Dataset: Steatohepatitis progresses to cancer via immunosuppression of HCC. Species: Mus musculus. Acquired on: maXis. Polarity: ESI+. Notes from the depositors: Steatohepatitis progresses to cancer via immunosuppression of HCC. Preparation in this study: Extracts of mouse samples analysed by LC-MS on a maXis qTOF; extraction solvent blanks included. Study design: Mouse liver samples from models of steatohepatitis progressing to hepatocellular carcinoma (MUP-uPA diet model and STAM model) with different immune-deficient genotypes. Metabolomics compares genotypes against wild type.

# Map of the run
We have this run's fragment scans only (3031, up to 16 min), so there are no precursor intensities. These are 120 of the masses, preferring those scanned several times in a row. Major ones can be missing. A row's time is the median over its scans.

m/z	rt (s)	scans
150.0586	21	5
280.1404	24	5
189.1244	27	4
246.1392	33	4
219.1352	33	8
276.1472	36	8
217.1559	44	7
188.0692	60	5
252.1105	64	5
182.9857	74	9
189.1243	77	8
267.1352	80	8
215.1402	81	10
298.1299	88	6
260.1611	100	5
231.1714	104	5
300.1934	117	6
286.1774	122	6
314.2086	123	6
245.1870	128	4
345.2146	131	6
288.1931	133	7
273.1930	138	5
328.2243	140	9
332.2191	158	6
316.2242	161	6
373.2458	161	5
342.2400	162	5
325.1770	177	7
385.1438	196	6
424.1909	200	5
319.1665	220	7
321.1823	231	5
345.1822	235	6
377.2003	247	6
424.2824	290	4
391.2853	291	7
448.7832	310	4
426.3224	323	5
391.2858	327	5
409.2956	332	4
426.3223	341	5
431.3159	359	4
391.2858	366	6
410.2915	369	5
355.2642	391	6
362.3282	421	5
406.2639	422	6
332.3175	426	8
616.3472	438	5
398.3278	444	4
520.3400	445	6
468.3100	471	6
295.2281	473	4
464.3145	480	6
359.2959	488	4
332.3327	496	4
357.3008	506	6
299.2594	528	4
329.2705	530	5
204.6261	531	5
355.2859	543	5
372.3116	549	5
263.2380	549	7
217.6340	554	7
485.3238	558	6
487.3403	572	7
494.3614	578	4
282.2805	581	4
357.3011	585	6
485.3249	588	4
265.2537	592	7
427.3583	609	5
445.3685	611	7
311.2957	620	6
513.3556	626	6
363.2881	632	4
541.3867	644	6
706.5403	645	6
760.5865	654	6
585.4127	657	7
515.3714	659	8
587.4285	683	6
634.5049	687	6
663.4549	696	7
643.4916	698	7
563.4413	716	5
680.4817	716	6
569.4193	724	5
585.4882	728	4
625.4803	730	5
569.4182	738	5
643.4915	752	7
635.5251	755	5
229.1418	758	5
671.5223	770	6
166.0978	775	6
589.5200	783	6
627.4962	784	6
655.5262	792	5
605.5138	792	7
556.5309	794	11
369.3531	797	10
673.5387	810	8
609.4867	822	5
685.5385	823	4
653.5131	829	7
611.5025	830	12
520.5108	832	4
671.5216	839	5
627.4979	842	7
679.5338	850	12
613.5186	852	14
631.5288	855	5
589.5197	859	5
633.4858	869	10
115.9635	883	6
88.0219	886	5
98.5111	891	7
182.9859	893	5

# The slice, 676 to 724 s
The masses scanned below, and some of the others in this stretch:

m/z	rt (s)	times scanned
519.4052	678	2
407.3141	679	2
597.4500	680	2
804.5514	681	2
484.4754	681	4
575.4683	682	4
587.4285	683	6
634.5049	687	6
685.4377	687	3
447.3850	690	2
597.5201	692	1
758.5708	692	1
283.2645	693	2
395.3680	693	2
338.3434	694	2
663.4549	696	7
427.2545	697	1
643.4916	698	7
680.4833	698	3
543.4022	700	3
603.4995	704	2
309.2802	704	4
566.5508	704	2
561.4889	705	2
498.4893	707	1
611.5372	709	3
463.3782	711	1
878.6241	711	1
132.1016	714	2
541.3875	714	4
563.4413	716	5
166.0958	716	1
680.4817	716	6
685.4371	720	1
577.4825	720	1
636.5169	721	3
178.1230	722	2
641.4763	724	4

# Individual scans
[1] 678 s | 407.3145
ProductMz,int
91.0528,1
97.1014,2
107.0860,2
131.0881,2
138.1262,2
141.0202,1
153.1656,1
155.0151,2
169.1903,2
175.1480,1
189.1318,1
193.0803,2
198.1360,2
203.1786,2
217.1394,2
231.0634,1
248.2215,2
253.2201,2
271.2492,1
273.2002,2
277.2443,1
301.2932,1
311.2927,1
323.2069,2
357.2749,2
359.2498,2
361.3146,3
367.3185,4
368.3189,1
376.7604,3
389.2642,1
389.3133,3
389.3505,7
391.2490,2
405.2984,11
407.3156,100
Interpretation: By mass alone: 107.0860 C8H11+, 97.1014 C7H13+. Formula: undetermined. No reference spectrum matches.

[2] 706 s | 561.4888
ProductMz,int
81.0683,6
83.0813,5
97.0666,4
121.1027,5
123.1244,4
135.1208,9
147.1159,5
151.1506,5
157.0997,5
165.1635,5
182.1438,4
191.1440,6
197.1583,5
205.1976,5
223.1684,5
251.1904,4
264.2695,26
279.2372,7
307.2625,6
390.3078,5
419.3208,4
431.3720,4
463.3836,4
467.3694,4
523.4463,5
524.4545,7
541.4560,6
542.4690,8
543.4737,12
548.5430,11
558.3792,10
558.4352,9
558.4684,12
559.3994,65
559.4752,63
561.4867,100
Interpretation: Ion formula probably C36H65O4+.

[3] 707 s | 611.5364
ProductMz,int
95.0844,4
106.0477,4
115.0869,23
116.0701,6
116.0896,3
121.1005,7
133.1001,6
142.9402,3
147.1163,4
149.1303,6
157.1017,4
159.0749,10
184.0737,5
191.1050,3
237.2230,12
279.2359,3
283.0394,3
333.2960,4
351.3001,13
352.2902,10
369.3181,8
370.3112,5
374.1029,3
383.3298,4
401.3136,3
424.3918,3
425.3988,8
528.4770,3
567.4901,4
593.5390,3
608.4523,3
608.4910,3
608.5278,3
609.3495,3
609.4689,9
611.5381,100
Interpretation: Tentatively CCCCCCCCCCCCCC(=O)OC(CCCCCCCC)CCCCCCCC(=O)NC(CCCN)C(=O)O or a related isomer (C36H70N2O5, [M+H]+).

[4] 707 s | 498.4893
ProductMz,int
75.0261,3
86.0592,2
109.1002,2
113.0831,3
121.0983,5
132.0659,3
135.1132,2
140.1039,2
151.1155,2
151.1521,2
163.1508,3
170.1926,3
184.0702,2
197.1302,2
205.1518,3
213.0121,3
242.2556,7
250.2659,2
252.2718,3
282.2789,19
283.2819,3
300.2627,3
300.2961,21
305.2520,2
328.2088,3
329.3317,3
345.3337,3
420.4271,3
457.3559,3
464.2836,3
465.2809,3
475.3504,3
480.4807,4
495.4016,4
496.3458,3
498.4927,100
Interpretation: By mass alone: 135.1132 C5H15N2O2+, 132.0659 C5H10NO3+. Formula: undetermined. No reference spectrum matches.

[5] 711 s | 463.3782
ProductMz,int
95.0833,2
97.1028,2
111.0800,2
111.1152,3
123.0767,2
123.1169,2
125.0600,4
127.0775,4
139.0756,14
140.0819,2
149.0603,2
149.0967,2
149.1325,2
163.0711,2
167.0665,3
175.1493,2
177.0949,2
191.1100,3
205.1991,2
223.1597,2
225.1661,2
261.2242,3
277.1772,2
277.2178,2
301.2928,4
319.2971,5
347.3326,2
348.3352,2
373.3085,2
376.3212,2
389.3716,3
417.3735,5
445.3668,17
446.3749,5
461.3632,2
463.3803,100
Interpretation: Ion formula probably C29H51O4+. (p = 0.78).
Annotated peaks:
- m/z 111.0800 C7H11O+
- m/z 123.1169 C9H15+
- m/z 125.0600 C7H9O2+
- m/z 139.0756 C8H11O2+
- m/z 149.0603 C9H9O2+
- m/z 149.0967 C10H13O+
- m/z 149.1325 C11H17+
- m/z 175.1493 C13H19+
- m/z 277.2178 C18H29O2+
- m/z 347.3326 C24H43O+
- m/z 417.3735 C28H49O2+
- m/z 445.3668 C29H49O3+
- m/z 446.3749 C29H50O3+•
- m/z 463.3803 precursor

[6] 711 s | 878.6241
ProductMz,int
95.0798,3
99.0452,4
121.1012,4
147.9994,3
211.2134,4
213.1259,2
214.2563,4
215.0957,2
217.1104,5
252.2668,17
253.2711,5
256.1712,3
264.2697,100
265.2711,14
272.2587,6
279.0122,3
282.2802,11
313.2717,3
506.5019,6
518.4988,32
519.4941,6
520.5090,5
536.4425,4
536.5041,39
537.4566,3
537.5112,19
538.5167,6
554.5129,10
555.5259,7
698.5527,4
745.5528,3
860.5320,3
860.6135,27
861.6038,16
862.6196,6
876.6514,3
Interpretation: A weak lead: Hex2Cer 34:1;O3, C46H87NO14, [M+H]+. (p = 0.86).
Annotated peaks:
- m/z 99.0452 C5H7O2+
- m/z 121.1012 C9H13+
- m/z 264.2697 C18H34N+
- m/z 272.2587 C16H34NO2+
- m/z 282.2802 C18H36NO+
- m/z 520.5090 C34H66NO2+
- m/z 536.5041 C34H66NO3+
- m/z 554.5129 C34H68NO4+
- m/z 860.6135 C46H86NO13+

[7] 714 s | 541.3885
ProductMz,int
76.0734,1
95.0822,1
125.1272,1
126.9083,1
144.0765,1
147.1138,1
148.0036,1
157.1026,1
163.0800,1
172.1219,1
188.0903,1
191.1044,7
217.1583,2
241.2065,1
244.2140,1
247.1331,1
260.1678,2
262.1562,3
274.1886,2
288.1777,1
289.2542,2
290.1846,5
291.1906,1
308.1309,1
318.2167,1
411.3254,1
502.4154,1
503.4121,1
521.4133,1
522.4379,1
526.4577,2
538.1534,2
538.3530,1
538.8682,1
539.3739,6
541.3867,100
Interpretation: Ion formula probably C34H53O5+. This scan alone may not settle the call.

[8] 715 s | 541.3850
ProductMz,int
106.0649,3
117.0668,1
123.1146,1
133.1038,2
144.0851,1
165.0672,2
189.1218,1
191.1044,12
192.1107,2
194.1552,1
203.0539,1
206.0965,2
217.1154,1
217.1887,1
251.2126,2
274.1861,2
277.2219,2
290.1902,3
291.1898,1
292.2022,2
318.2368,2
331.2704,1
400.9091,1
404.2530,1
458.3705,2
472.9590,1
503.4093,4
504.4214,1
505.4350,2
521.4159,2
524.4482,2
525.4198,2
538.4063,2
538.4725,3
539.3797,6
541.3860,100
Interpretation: By mass alone: 106.0649 C7H8N+. Formula: undetermined. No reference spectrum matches.

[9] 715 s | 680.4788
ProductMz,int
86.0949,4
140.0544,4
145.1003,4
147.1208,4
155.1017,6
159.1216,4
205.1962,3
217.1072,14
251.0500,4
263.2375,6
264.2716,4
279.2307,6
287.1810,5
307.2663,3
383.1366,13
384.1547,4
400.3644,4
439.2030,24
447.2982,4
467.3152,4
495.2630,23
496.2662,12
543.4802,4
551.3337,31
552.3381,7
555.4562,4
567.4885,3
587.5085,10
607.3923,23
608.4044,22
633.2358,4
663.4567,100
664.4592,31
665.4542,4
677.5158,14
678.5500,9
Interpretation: [M+NH4]+ of C42H63O4P, probably Tris(2,4-di-tert-butylphenyl)phosphate, CC(C)(C)c1ccc(OP(=O)(Oc2ccc(C(C)(C)C)cc2C(C)(C)C)Oc2ccc(C(C)(C)C)cc2C(C)(C)C)c(C(C)(C)C)c1.

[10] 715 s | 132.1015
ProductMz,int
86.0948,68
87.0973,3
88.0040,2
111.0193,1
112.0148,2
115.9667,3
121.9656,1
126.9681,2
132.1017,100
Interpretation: Ion formula probably C6H14NO2+. This scan alone may not settle the call.

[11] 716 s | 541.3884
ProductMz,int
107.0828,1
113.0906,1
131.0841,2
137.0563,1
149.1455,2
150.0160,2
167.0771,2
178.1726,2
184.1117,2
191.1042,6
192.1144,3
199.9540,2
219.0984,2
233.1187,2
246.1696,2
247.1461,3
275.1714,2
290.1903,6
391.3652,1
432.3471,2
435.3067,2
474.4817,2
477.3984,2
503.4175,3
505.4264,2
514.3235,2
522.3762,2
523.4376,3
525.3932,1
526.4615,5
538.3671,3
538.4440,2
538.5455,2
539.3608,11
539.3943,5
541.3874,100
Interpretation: Ion formula probably C34H53O5+. This scan alone may not settle the call.

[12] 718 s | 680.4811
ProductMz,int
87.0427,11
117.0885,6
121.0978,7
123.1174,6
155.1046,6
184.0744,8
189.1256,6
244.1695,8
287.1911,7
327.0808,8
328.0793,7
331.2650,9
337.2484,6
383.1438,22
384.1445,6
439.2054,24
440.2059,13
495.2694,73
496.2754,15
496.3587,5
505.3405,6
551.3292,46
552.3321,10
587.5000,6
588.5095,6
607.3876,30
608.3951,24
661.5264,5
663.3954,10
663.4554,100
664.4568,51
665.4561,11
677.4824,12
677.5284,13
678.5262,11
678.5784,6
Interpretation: Ion formula probably C42H67NO4P+. This scan alone may not settle the call.

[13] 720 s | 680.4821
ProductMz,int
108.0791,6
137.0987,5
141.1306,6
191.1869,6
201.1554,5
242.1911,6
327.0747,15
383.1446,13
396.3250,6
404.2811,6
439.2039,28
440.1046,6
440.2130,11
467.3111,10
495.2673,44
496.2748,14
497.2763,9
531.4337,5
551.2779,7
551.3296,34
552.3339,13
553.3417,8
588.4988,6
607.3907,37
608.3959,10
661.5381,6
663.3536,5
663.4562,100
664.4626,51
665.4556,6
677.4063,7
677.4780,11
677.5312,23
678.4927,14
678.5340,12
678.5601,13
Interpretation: [M+NH4]+ of C42H63O4P, probably Tris(2,4-di-tert-butylphenyl)phosphate, CC(C)(C)c1ccc(OP(=O)(Oc2ccc(C(C)(C)C)cc2C(C)(C)C)Oc2ccc(C(C)(C)C)cc2C(C)(C)C)c(C(C)(C)C)c1. (p = 0.82).
Candidates for C42H63O4P [M+NH4]+, with the chance of each:
- Tris(2,4-di-tert-butylphenyl)phosphate, CC(C)(C)c1ccc(OP(=O)(Oc2ccc(C(C)(C)C)cc2C(C)(C)C)Oc2ccc(C(C)(C)C)cc2C(C)(C)C)c(C(C)(C)C)c1 (82%)
- none of these (18%)
Annotated peaks:
- m/z 242.1911 C17H24N+
- m/z 439.2039 C26H32O4P+
- m/z 440.2130 C26H33O4P+•
- m/z 495.2673 C30H40O4P+
- m/z 496.2748 C30H41O4P+•
- m/z 551.3296 C34H48O4P+
- m/z 607.3907 C38H56O4P+
- m/z 663.4562 C42H64O4P+
- m/z 664.4626 C42H65O4P+•

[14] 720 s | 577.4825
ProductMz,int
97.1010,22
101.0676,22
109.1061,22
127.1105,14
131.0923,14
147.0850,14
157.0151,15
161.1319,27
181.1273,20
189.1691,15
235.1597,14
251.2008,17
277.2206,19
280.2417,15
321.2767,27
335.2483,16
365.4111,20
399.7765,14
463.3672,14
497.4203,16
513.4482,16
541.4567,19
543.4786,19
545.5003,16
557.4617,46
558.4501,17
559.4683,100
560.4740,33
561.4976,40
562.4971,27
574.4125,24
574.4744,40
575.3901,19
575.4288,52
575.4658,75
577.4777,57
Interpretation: By mass alone: 161.1319 C12H17+, 97.1010 C7H13+. Formula: undetermined. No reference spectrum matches.

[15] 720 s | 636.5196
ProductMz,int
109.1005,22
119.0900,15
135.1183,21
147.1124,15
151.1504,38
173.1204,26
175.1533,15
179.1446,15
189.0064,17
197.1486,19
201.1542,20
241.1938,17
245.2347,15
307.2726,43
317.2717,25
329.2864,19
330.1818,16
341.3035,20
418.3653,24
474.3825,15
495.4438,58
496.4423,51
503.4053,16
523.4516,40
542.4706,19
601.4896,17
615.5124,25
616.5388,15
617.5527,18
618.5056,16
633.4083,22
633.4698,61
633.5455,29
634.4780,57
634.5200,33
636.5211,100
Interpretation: Precursor loses H2O to 618.5056. By mass alone: 147.1124 C6H15N2O2+, 109.1005 C8H13+. Formula: undetermined. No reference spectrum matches.

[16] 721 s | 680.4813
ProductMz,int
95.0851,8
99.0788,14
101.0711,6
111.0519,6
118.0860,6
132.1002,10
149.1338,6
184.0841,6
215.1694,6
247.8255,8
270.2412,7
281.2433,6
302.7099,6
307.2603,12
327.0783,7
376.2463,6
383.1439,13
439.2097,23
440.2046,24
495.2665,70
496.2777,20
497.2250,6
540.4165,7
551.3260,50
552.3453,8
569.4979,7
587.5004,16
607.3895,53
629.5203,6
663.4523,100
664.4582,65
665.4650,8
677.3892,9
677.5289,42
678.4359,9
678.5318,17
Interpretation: Ion formula probably C42H67NO4P+. This scan alone may not settle the call.

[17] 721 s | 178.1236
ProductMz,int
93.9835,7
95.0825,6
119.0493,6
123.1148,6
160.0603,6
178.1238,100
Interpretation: The ion is C11H16NO+. This scan alone may not settle the call.

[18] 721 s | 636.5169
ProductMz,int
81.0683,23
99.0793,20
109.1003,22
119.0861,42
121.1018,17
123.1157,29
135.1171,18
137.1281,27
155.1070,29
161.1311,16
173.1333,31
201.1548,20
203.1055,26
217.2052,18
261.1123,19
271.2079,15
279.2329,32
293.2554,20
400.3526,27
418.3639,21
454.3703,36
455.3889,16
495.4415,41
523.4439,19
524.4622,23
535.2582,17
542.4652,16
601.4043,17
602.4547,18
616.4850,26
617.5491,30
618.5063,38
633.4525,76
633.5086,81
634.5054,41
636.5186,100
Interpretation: Precursor loses H2O to 618.5063. By mass alone: 173.1333 C13H17+, 155.1070 C9H15O2+, 135.1171 C10H15+, 121.1018 C9H13+, 119.0861 C9H11+. Formula: undetermined. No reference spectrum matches.

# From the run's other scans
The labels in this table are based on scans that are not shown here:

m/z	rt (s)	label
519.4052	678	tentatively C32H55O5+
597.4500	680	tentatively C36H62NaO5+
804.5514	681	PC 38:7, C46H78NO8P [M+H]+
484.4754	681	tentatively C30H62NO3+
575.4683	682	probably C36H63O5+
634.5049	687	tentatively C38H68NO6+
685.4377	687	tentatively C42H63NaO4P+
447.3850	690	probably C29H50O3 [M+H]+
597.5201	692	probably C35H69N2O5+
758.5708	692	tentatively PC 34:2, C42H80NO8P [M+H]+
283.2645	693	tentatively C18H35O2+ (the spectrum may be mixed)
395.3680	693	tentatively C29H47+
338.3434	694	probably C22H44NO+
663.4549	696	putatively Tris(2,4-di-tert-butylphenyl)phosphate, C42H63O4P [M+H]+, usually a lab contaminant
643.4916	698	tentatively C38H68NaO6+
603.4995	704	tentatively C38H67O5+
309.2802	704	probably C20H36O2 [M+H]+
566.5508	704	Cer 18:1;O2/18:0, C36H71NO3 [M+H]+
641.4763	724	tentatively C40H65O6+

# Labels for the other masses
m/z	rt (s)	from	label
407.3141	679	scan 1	not assigned
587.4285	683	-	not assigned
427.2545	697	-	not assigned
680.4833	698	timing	probably [M+NH4]+ of the molecule that gives 663.4549 (putatively Tris(2,4-di-tert-butylphenyl)phosphate), usually a lab contaminant
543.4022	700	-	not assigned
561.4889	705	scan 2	tentatively C36H65O4+
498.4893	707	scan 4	not assigned
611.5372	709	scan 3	tentatively CCCCCCCCCCCCCC(=O)OC(CCCCCCCC)CCCCCCCC(=O)NC(CCCN)C(=O)O or an isomer, C36H70N2O5 [M+H]+
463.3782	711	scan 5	tentatively C29H51O4+
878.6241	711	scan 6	tentatively Hex2Cer 34:1;O3, C46H87NO14 [M+H]+
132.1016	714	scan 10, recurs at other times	tentatively C6H14NO2+ (perhaps background, or a peak's tail)
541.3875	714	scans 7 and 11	tentatively C34H53O5+
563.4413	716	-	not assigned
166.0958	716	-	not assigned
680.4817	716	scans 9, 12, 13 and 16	likely Tris(2,4-di-tert-butylphenyl)phosphate, C42H63O4P [M+NH4]+, usually a lab contaminant
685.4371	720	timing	probably [M+Na]+ of the molecule that gives 680.4817 (likely Tris(2,4-di-tert-butylphenyl)phosphate), usually a lab contaminant
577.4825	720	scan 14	not assigned
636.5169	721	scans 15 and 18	not assigned
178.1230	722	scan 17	probably C11H16NO+

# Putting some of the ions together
- At 696 s, 2 masses probably come from one molecule, putatively Tris(2,4-di-tert-butylphenyl)phosphate (C42H63O4P), usually a lab contaminant: 663.4549 [M+H]+ and 680.4833 [M+NH4]+.
- At 716 s, 2 masses probably come from one molecule, likely Tris(2,4-di-tert-butylphenyl)phosphate (C42H63O4P), usually a lab contaminant: 680.4817 [M+NH4]+ and 685.4371 [M+Na]+.